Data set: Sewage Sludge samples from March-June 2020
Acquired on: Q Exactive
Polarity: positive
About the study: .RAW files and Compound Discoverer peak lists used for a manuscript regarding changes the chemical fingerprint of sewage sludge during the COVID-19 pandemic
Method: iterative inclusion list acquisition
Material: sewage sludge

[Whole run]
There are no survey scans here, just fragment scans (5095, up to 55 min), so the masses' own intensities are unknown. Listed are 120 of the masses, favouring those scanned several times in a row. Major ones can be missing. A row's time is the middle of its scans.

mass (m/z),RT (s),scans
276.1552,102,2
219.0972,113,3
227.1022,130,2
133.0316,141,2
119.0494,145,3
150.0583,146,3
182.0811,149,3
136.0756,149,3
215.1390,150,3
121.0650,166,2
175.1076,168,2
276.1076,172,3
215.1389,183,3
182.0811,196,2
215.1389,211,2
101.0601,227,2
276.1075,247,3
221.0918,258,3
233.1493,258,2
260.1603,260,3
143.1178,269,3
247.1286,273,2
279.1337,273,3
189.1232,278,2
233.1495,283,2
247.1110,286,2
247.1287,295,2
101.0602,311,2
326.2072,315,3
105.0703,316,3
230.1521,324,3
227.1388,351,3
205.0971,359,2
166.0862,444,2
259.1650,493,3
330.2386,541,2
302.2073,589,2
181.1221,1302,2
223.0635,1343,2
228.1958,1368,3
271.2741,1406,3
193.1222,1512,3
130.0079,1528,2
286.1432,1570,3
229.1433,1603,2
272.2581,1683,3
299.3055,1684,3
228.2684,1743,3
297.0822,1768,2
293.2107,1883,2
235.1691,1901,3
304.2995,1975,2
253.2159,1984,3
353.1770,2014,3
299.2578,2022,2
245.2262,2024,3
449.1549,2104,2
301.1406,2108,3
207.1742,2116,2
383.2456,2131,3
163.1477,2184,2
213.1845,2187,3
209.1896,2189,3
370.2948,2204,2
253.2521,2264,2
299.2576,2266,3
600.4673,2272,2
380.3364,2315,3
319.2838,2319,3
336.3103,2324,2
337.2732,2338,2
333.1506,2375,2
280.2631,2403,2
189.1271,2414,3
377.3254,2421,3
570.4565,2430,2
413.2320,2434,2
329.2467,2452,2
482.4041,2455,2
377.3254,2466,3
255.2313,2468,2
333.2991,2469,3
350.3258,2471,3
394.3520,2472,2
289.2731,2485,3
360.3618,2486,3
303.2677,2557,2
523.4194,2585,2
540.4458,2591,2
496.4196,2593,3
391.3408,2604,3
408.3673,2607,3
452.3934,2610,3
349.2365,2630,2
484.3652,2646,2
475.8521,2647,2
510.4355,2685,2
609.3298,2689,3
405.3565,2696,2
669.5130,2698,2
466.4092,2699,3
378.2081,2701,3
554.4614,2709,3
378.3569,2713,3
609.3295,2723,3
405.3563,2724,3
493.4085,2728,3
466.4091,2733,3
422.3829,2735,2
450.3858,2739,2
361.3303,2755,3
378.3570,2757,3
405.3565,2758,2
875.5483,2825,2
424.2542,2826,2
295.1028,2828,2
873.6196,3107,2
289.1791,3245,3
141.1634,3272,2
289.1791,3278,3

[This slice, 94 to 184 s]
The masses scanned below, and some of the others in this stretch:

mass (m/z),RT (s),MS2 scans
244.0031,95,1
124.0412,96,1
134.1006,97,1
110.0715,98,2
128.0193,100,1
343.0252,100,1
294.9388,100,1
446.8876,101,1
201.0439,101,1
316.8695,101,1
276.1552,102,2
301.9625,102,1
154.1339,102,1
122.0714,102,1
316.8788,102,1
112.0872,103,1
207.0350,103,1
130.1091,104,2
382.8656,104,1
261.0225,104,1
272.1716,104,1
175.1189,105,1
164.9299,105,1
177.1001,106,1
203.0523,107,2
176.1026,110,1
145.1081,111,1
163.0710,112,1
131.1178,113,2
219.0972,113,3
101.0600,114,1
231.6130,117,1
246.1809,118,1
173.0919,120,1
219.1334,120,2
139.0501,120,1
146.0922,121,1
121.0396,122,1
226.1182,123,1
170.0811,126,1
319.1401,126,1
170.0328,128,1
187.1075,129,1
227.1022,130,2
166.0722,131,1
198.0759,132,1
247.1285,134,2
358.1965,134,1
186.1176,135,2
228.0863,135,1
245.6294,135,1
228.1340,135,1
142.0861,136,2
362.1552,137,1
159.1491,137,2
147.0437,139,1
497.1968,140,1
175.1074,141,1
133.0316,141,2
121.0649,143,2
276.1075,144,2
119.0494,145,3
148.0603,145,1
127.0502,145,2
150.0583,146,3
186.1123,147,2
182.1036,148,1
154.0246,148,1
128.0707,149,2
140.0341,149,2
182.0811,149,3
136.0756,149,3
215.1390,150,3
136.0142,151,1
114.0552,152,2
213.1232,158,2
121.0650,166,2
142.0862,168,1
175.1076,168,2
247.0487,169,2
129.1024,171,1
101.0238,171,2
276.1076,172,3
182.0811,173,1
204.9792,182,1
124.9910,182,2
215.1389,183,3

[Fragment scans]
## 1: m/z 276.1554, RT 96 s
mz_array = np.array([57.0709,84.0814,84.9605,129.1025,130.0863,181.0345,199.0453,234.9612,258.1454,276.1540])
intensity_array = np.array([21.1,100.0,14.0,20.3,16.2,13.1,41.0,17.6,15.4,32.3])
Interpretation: C11H22N3O5+; most likely C11H21N3O5 as [M+H]+. No structure assigned. Estimated probability 0.96. Class: Carboxylic acids and derivatives.
Ranked candidates for C11H21N3O5 [M+H]+:
- lysylglutamic acid, NCCCCC(N)C(=O)NC(CCC(=O)O)C(=O)O 45%
- gamma-Glutamyllysine, NCCCCC(NC(=O)CCC(N)C(=O)O)C(=O)O 9%
- H-Glu-Lys-OH, NCCCCC(NC(=O)C(N)CCC(=O)O)C(=O)O 5%
- something else 41%
Fragment ions:
- 276.1540 precursor
- 258.1454 C11H20N3O4+ (H2O lost)
- 130.0863 C6H12NO2+ (C5H10N2O3 lost)
- 129.1025 C6H13N2O+ (C5H9NO4 lost)
- 84.0814 C5H10N+ (C6H12N2O5 lost)
- 57.0709 C4H9+

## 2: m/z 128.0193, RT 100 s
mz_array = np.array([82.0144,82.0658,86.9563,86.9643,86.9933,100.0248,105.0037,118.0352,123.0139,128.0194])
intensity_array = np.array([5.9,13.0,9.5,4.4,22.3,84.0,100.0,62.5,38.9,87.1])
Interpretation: Likely magnesium adduct ion: MgC3H6NO3+. Estimated probability 0.73.

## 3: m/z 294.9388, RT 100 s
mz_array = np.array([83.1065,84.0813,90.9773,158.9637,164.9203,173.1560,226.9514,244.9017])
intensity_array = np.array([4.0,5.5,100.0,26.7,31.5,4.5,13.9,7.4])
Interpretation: Reads as salt cluster ion. Estimated probability 0.80.

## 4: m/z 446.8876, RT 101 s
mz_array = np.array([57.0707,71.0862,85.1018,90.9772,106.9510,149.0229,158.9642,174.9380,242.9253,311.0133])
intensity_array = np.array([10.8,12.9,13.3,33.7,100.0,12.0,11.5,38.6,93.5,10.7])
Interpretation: Reads as inorganic or metal-containing ion. Estimated probability 0.80.

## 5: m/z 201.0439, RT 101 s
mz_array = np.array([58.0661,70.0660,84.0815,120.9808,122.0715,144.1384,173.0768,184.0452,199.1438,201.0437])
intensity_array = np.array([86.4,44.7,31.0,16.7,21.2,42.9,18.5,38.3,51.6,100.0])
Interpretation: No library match. Formula: undetermined. By mass alone: 122.0715 C6H8N3+, 84.0815 C5H10N+. Often a marker: 84.0815 (lysine or pipecolate immonium); isomers are possible.

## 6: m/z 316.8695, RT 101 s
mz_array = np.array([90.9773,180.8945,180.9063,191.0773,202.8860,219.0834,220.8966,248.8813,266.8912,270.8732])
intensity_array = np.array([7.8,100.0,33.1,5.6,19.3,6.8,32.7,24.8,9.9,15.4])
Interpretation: Reads as inorganic or metal-containing ion. Estimated probability 0.65.

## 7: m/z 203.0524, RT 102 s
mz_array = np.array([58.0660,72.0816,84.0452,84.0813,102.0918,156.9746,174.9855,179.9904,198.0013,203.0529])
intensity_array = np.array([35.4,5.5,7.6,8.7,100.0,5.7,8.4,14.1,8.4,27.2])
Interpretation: Ion formula probably C6H12NaO6+. This spectrum alone may not be enough to confirm it. Much of the strong signal is not assigned to this ion.

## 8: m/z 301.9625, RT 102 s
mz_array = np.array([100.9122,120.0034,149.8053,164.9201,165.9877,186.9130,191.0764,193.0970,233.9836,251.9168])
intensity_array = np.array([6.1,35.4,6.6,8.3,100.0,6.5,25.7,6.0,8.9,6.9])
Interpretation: Reads as inorganic or metal-containing ion. Estimated probability 0.80.

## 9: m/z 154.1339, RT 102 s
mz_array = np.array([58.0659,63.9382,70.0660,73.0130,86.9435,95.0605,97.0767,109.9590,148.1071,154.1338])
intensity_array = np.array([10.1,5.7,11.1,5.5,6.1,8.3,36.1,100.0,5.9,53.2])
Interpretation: Ion formula probably C8H16N3+.

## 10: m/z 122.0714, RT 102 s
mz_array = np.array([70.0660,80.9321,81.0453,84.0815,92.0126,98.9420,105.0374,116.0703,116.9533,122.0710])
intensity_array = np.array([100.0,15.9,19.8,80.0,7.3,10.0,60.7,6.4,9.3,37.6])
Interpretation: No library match. Formula: undetermined. By mass alone: 81.0453 C4H5N2+.

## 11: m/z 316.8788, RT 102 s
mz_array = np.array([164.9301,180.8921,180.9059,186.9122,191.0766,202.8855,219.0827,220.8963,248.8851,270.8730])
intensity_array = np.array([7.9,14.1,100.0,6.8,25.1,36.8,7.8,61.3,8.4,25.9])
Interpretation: Reads as inorganic or metal-containing ion. Estimated probability 0.80.

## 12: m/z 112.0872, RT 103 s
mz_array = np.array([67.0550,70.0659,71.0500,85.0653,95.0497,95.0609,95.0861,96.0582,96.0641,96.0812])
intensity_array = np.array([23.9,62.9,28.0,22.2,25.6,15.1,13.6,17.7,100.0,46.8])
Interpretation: Ion formula C5H10N3+; adduct and structure open. A better scan would help confirm this. Much of the strong signal is not assigned to this ion.

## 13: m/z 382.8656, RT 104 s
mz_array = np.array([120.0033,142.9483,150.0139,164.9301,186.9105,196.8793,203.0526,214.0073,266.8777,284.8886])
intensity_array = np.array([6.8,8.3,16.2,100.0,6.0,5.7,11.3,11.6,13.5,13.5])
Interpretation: Reads as inorganic or metal-containing ion. Estimated probability 0.80.

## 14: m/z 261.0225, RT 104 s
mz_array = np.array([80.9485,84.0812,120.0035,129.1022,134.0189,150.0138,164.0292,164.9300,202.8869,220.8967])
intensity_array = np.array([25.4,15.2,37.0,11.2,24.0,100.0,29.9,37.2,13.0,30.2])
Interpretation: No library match. Formula: undetermined. Neutral losses: C2H8NO4P to 120.0035.

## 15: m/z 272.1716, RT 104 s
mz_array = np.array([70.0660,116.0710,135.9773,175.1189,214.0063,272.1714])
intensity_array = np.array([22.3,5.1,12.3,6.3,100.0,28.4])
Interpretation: C11H22N5O3+; most likely C11H21N5O3 as [M+H]+. No structure assigned. Much of the strong signal is not assigned to this ion.

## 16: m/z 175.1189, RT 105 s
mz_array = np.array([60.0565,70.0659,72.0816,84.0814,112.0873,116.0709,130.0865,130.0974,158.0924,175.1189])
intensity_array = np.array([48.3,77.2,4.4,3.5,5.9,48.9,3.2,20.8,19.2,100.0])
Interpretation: Arginine, C6H14N4O2, [M+H]+, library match (level 2). SMILES O=C(O)C(N)CCCNC(=N)N Stereochemistry is not determined. Class: Organic acids and derivatives > Carboxylic acids and derivatives.
Fragment ions:
- 175.1189 precursor
- 158.0924 C6H12N3O2+ (NH3 lost)
- 130.0974 C5H12N3O+ (CH3NO lost)
- 116.0709 C5H10NO2+ (CH5N3 lost)
- 112.0873 C5H10N3+ (CH5NO2 lost)
- 72.0816 C4H10N+ (C2H5N3O2 lost)
- 70.0659 C4H8N+ (C2H7N3O2 lost)

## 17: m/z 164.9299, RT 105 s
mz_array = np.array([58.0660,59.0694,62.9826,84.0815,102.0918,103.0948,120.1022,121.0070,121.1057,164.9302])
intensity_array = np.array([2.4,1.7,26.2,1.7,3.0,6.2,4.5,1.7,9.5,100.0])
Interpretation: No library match. Formula: undetermined.

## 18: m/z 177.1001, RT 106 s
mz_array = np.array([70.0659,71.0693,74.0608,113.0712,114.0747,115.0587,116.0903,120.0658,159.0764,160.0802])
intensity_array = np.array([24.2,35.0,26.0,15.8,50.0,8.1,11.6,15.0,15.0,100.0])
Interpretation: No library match. Formula: undetermined. By mass alone: 120.0658 C4H10NO3+, 113.0712 C5H9N2O+.

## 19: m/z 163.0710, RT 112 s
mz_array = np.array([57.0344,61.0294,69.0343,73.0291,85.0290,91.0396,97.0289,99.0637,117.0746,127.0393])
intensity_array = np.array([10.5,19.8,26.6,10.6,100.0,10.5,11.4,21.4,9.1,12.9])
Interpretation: Ion formula probably C5H11N2O4+. Estimated probability 0.56.
Fragment ions:
- 91.0396 C3H7O3+ (C2H4N2O lost)
- 85.0290 C4H5O2+ (CH6N2O2 lost)
- 73.0291 C3H5O2+ (C2H6N2O2 lost)
- 69.0343 C4H5O+ (CH6N2O3 lost)
- 61.0294 C2H5O2+ (C3H6N2O2 lost)
- 57.0344 C3H5O+ (C2H6N2O3 lost)

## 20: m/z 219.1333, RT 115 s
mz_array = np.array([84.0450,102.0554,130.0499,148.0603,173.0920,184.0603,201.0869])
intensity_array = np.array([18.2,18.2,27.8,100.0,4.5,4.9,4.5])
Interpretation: C9H19N2O4+; most likely C9H18N2O4 as [M+H]+. No structure assigned. Estimated probability 0.94. Class: Carboxylic acids and derivatives.
Fragment ions:
- 173.0920 C7H13N2O3+ (C2H6O lost)
- 148.0603 C5H10NO4+ (C4H9N lost)
- 130.0499 C5H8NO3+ (C4H11NO lost)
- 102.0554 C4H8NO2+ (C5H11NO2 lost)
- 84.0450 C4H6NO+ (C5H13NO3 lost)

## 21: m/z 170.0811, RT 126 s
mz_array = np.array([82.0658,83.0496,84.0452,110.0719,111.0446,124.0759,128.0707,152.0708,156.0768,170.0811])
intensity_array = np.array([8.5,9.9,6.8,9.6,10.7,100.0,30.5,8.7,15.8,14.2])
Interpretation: C8H12NO3+; most likely C8H11NO3 as [M+H]+. No structure assigned. Estimated probability 0.70.
Fragment ions:
- 170.0811 precursor
- 152.0708 C8H10NO2+ (H2O lost)
- 128.0707 C6H10NO2+ (C2H2O lost)
- 124.0759 C7H10NO+ (CH2O2 lost)
- 111.0446 C6H7O2+ (C2H5NO lost)
- 84.0452 C4H6NO+ (C4H6O2 lost)
- 83.0496 C5H7O+ (C3H5NO2 lost)
- 82.0658 C5H8N+ (C3H4O3 lost)

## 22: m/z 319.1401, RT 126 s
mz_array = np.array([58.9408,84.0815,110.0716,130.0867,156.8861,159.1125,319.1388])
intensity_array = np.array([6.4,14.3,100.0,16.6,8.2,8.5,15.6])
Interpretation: Ion formula probably C15H19N4O4+. Estimated probability 0.59.
Ranked candidates for C15H18N4O4 [M+H]+:
- histidyltyrosine, NC(Cc1cnc[nH]1)C(=O)NC(Cc1ccc(O)cc1)C(=O)O 42%
- something else 58%
Fragment ions:
- 319.1388 precursor
- 159.1125 C7H15N2O2+ (C8H4N2O2 lost)
- 130.0867 C6H12NO2+ (C9H7N3O2 lost)
- 110.0716 C5H8N3+
- 84.0815 C5H10N+

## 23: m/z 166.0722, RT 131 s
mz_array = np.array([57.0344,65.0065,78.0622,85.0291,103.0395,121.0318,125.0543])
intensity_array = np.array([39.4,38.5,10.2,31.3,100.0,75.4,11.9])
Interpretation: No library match. Formula: undetermined. By mass alone: 103.0395 C4H7O3+.

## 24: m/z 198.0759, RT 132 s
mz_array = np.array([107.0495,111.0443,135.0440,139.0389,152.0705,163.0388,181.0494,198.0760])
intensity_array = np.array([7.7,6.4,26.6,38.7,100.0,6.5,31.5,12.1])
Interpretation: Neutral formula C9H11NO4 ([M+H]+); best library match dopa, SMILES NC(Cc1ccc(O)c(O)c1)C(=O)O. Regioisomers cannot be ruled out by MS2. Belongs to Organic acids and derivatives > Carboxylic acids and derivatives.
Fragment ions:
- 198.0760 precursor
- 181.0494 C9H9O4+ (NH3 lost)
- 163.0388 C9H7O3+ (H2O + NH3 lost)
- 152.0705 C8H10NO2+ (CH2O2 lost)
- 139.0389 C7H7O3+ (C2H5NO lost)
- 135.0440 C8H7O2+ (CH5NO2 lost)
- 111.0443 C6H7O2+ (C3H5NO2 lost)
- 107.0495 C7H7O+ (C2H5NO3 lost)

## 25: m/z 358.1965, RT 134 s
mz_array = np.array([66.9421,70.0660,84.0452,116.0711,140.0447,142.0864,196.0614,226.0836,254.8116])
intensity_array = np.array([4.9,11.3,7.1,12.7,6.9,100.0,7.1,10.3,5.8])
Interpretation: Ion formula probably C16H28N3O6+. Estimated probability 0.72.
Fragment ions:
- 226.0836 C9H12N3O4+ (C7H16O2 lost)
- 196.0614 C9H10NO4+ (C7H18N2O2 lost)
- 142.0864 C7H12NO2+
- 116.0711 C5H10NO2+
- 84.0452 C4H6NO+
- 70.0660 C4H8N+

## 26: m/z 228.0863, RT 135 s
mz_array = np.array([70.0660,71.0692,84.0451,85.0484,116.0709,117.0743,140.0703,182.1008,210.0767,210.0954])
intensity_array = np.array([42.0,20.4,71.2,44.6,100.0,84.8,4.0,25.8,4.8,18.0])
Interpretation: C10H14NO5+; most likely C10H13NO5 as [M+H]+. No structure assigned. Estimated probability 0.84. Class: Carboxylic acids and derivatives.
Fragment ions:
- 210.0767 C10H12NO4+ (H2O lost)
- 140.0703 C7H10NO2+ (C3H4O3 lost)
- 116.0709 C5H10NO2+ (C5H4O3 lost)
- 84.0451 C4H6NO+ (C6H8O4 lost)
- 70.0660 C4H8N+ (C6H6O5 lost)

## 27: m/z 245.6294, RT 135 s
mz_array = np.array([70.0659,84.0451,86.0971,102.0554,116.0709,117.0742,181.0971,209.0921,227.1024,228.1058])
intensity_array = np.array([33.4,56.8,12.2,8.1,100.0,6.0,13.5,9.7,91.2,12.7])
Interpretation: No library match. Formula: undetermined.

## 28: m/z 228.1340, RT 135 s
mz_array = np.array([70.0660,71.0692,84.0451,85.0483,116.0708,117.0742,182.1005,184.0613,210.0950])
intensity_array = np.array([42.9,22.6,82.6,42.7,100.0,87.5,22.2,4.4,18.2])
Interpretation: Ion formula C10H18N3O3+; adduct and structure open. Another ion of the same compound would help confirm this. Estimated probability 0.96.
Fragment ions:
- 116.0708 C5H10NO2+ (C5H8N2O lost)
- 84.0451 C4H6NO+ (C6H12N2O2 lost)
- 70.0660 C4H8N+ (C6H10N2O3 lost)

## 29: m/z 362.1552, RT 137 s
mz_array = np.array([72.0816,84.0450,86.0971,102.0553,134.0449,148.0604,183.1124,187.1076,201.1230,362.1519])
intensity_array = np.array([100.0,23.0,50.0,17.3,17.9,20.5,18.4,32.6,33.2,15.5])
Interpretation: C14H24N3O8+; most likely C14H23N3O8 as [M+H]+. No structure assigned. Estimated probability 0.95.
Ranked candidates for C14H23N3O8 [M+H]+:
- Leu-Asp-Asp, CC(C)CC(N)C(=O)NC(CC(=O)O)C(=O)NC(CC(=O)O)C(=O)O 6%
- Ile-Asp-Asp, CCC(C)C(N)C(=O)NC(CC(=O)O)C(=O)NC(CC(=O)O)C(=O)O 5%
- something else 89%
Fragment ions:
- 201.1230 C9H17N2O3+ (C5H7NO5 lost)
- 187.1076 C8H15N2O3+ (C6H9NO5 lost)
- 183.1124 C9H15N2O2+ (C5H9NO6 lost)
- 148.0604 C5H10NO4+
- 134.0449 C4H8NO4+
- 102.0553 C4H8NO2+
- 86.0971 C5H12N+
- 84.0450 C4H6NO+
- 72.0816 C4H10N+

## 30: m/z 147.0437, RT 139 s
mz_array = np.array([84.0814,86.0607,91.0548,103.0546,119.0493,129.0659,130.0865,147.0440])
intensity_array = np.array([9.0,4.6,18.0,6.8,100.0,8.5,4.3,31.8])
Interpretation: Ion formula C9H7O2+; adduct and structure open. Possibly formed in the source. Estimated probability 1.00.
Fragment ions:
- 147.0440 precursor
- 119.0493 C8H7O+ (CO lost)
- 103.0546 C8H7+ (CO2 lost)
- 91.0548 C7H7+ (C2O2 lost)

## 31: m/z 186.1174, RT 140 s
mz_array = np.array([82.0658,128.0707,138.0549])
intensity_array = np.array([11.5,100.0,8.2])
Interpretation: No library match. Formula: undetermined.

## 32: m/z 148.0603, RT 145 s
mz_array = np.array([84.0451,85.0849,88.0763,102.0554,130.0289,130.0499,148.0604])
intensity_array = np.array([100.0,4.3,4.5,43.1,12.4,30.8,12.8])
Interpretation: Ion formula C5H10NO4+; adduct and structure open. Estimated probability 1.00. Class: Carboxylic acids and derivatives.
Fragment ions:
- 148.0604 precursor
- 130.0499 C5H8NO3+ (H2O lost)
- 102.0554 C4H8NO2+ (CH2O2 lost)
- 84.0451 C4H6NO+ (CH2O2 + H2O lost)

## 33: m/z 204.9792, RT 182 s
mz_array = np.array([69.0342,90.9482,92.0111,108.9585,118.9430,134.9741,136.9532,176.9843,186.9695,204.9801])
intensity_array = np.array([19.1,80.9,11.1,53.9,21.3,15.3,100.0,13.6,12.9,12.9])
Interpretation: Reads as inorganic or metal-containing ion. Estimated probability 0.80.

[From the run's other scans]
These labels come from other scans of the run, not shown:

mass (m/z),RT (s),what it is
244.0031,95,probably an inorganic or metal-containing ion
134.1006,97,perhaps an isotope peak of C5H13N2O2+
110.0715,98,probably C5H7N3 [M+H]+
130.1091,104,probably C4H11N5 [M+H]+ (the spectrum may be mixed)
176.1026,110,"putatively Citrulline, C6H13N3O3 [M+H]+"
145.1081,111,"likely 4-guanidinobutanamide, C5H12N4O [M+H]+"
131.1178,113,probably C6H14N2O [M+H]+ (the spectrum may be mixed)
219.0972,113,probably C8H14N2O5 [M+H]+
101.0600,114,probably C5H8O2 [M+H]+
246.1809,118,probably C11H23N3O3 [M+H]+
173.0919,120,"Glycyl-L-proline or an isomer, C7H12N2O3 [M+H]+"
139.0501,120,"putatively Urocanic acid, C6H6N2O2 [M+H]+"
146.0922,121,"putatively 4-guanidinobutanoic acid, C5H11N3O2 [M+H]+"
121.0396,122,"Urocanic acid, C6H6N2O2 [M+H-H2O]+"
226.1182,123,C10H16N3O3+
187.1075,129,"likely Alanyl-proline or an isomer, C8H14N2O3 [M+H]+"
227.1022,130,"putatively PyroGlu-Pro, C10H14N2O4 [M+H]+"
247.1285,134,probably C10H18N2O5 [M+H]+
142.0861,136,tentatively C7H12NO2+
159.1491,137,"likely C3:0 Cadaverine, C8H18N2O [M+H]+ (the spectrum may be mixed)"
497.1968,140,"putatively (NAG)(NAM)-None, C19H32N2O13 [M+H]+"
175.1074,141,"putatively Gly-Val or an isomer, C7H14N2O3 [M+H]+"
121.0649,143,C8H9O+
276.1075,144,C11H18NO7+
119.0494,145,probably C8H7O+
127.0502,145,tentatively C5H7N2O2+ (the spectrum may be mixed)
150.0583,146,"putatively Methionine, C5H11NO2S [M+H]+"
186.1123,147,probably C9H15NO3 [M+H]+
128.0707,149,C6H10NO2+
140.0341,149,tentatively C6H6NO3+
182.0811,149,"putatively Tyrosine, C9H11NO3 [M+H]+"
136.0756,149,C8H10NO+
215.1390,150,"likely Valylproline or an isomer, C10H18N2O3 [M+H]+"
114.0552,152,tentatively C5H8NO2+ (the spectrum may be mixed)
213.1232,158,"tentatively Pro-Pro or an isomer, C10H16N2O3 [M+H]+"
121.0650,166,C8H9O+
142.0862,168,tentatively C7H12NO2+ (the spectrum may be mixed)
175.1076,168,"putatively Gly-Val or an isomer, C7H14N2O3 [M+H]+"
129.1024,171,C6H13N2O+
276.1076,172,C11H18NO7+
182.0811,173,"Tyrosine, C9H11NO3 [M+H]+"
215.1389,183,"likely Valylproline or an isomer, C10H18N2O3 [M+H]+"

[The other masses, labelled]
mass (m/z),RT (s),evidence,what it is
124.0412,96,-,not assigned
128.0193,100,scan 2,probably a magnesium adduct ion
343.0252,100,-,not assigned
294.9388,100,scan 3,probably a salt cluster ion
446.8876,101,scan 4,probably an inorganic or metal-containing ion
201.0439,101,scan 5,not assigned
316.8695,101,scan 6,probably an inorganic or metal-containing ion
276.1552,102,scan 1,probably C11H21N3O5 [M+H]+
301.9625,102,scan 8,probably an inorganic or metal-containing ion
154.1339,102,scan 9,tentatively C8H16N3+
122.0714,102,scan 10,not assigned
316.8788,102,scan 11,probably an inorganic or metal-containing ion
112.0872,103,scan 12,probably C5H10N3+ (the spectrum may be mixed)
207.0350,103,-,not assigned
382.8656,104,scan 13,probably an inorganic or metal-containing ion
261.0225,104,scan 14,not assigned
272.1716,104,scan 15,probably C11H21N5O3 [M+H]+ (the spectrum may be mixed)
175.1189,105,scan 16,"putatively Arginine, C6H14N4O2 [M+H]+"
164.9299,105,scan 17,not assigned
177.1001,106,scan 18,not assigned
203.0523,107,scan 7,tentatively C6H12NaO6+ (the spectrum may be mixed)
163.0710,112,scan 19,tentatively C5H11N2O4+
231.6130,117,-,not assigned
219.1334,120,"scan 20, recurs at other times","probably C9H18N2O4 [M+H]+ (perhaps background, or a peak's tail)"
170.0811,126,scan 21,probably C8H11NO3 [M+H]+
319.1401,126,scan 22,tentatively C15H19N4O4+
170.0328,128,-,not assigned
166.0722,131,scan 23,not assigned
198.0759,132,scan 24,"putatively dopa, C9H11NO4 [M+H]+"
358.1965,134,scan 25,tentatively C16H28N3O6+
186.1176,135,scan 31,not assigned
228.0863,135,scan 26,probably C10H13NO5 [M+H]+
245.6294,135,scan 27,not assigned
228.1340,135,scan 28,probably C10H18N3O3+
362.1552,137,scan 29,probably C14H23N3O8 [M+H]+
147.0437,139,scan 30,C9H7O2+
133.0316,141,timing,probably [M+H-NH3]+ of the molecule that gives 150.0583 (putatively Methionine)
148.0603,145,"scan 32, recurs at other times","C5H10NO4+ (perhaps background, or a peak's tail)"
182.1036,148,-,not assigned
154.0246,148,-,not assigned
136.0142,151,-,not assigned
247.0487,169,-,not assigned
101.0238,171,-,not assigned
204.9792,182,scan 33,probably an inorganic or metal-containing ion
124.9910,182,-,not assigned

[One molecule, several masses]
- At 146 s, 2 masses probably come from one molecule, putatively Methionine (C5H11NO2S): 150.0583 [M+H]+ and 133.0316 [M+H-NH3]+.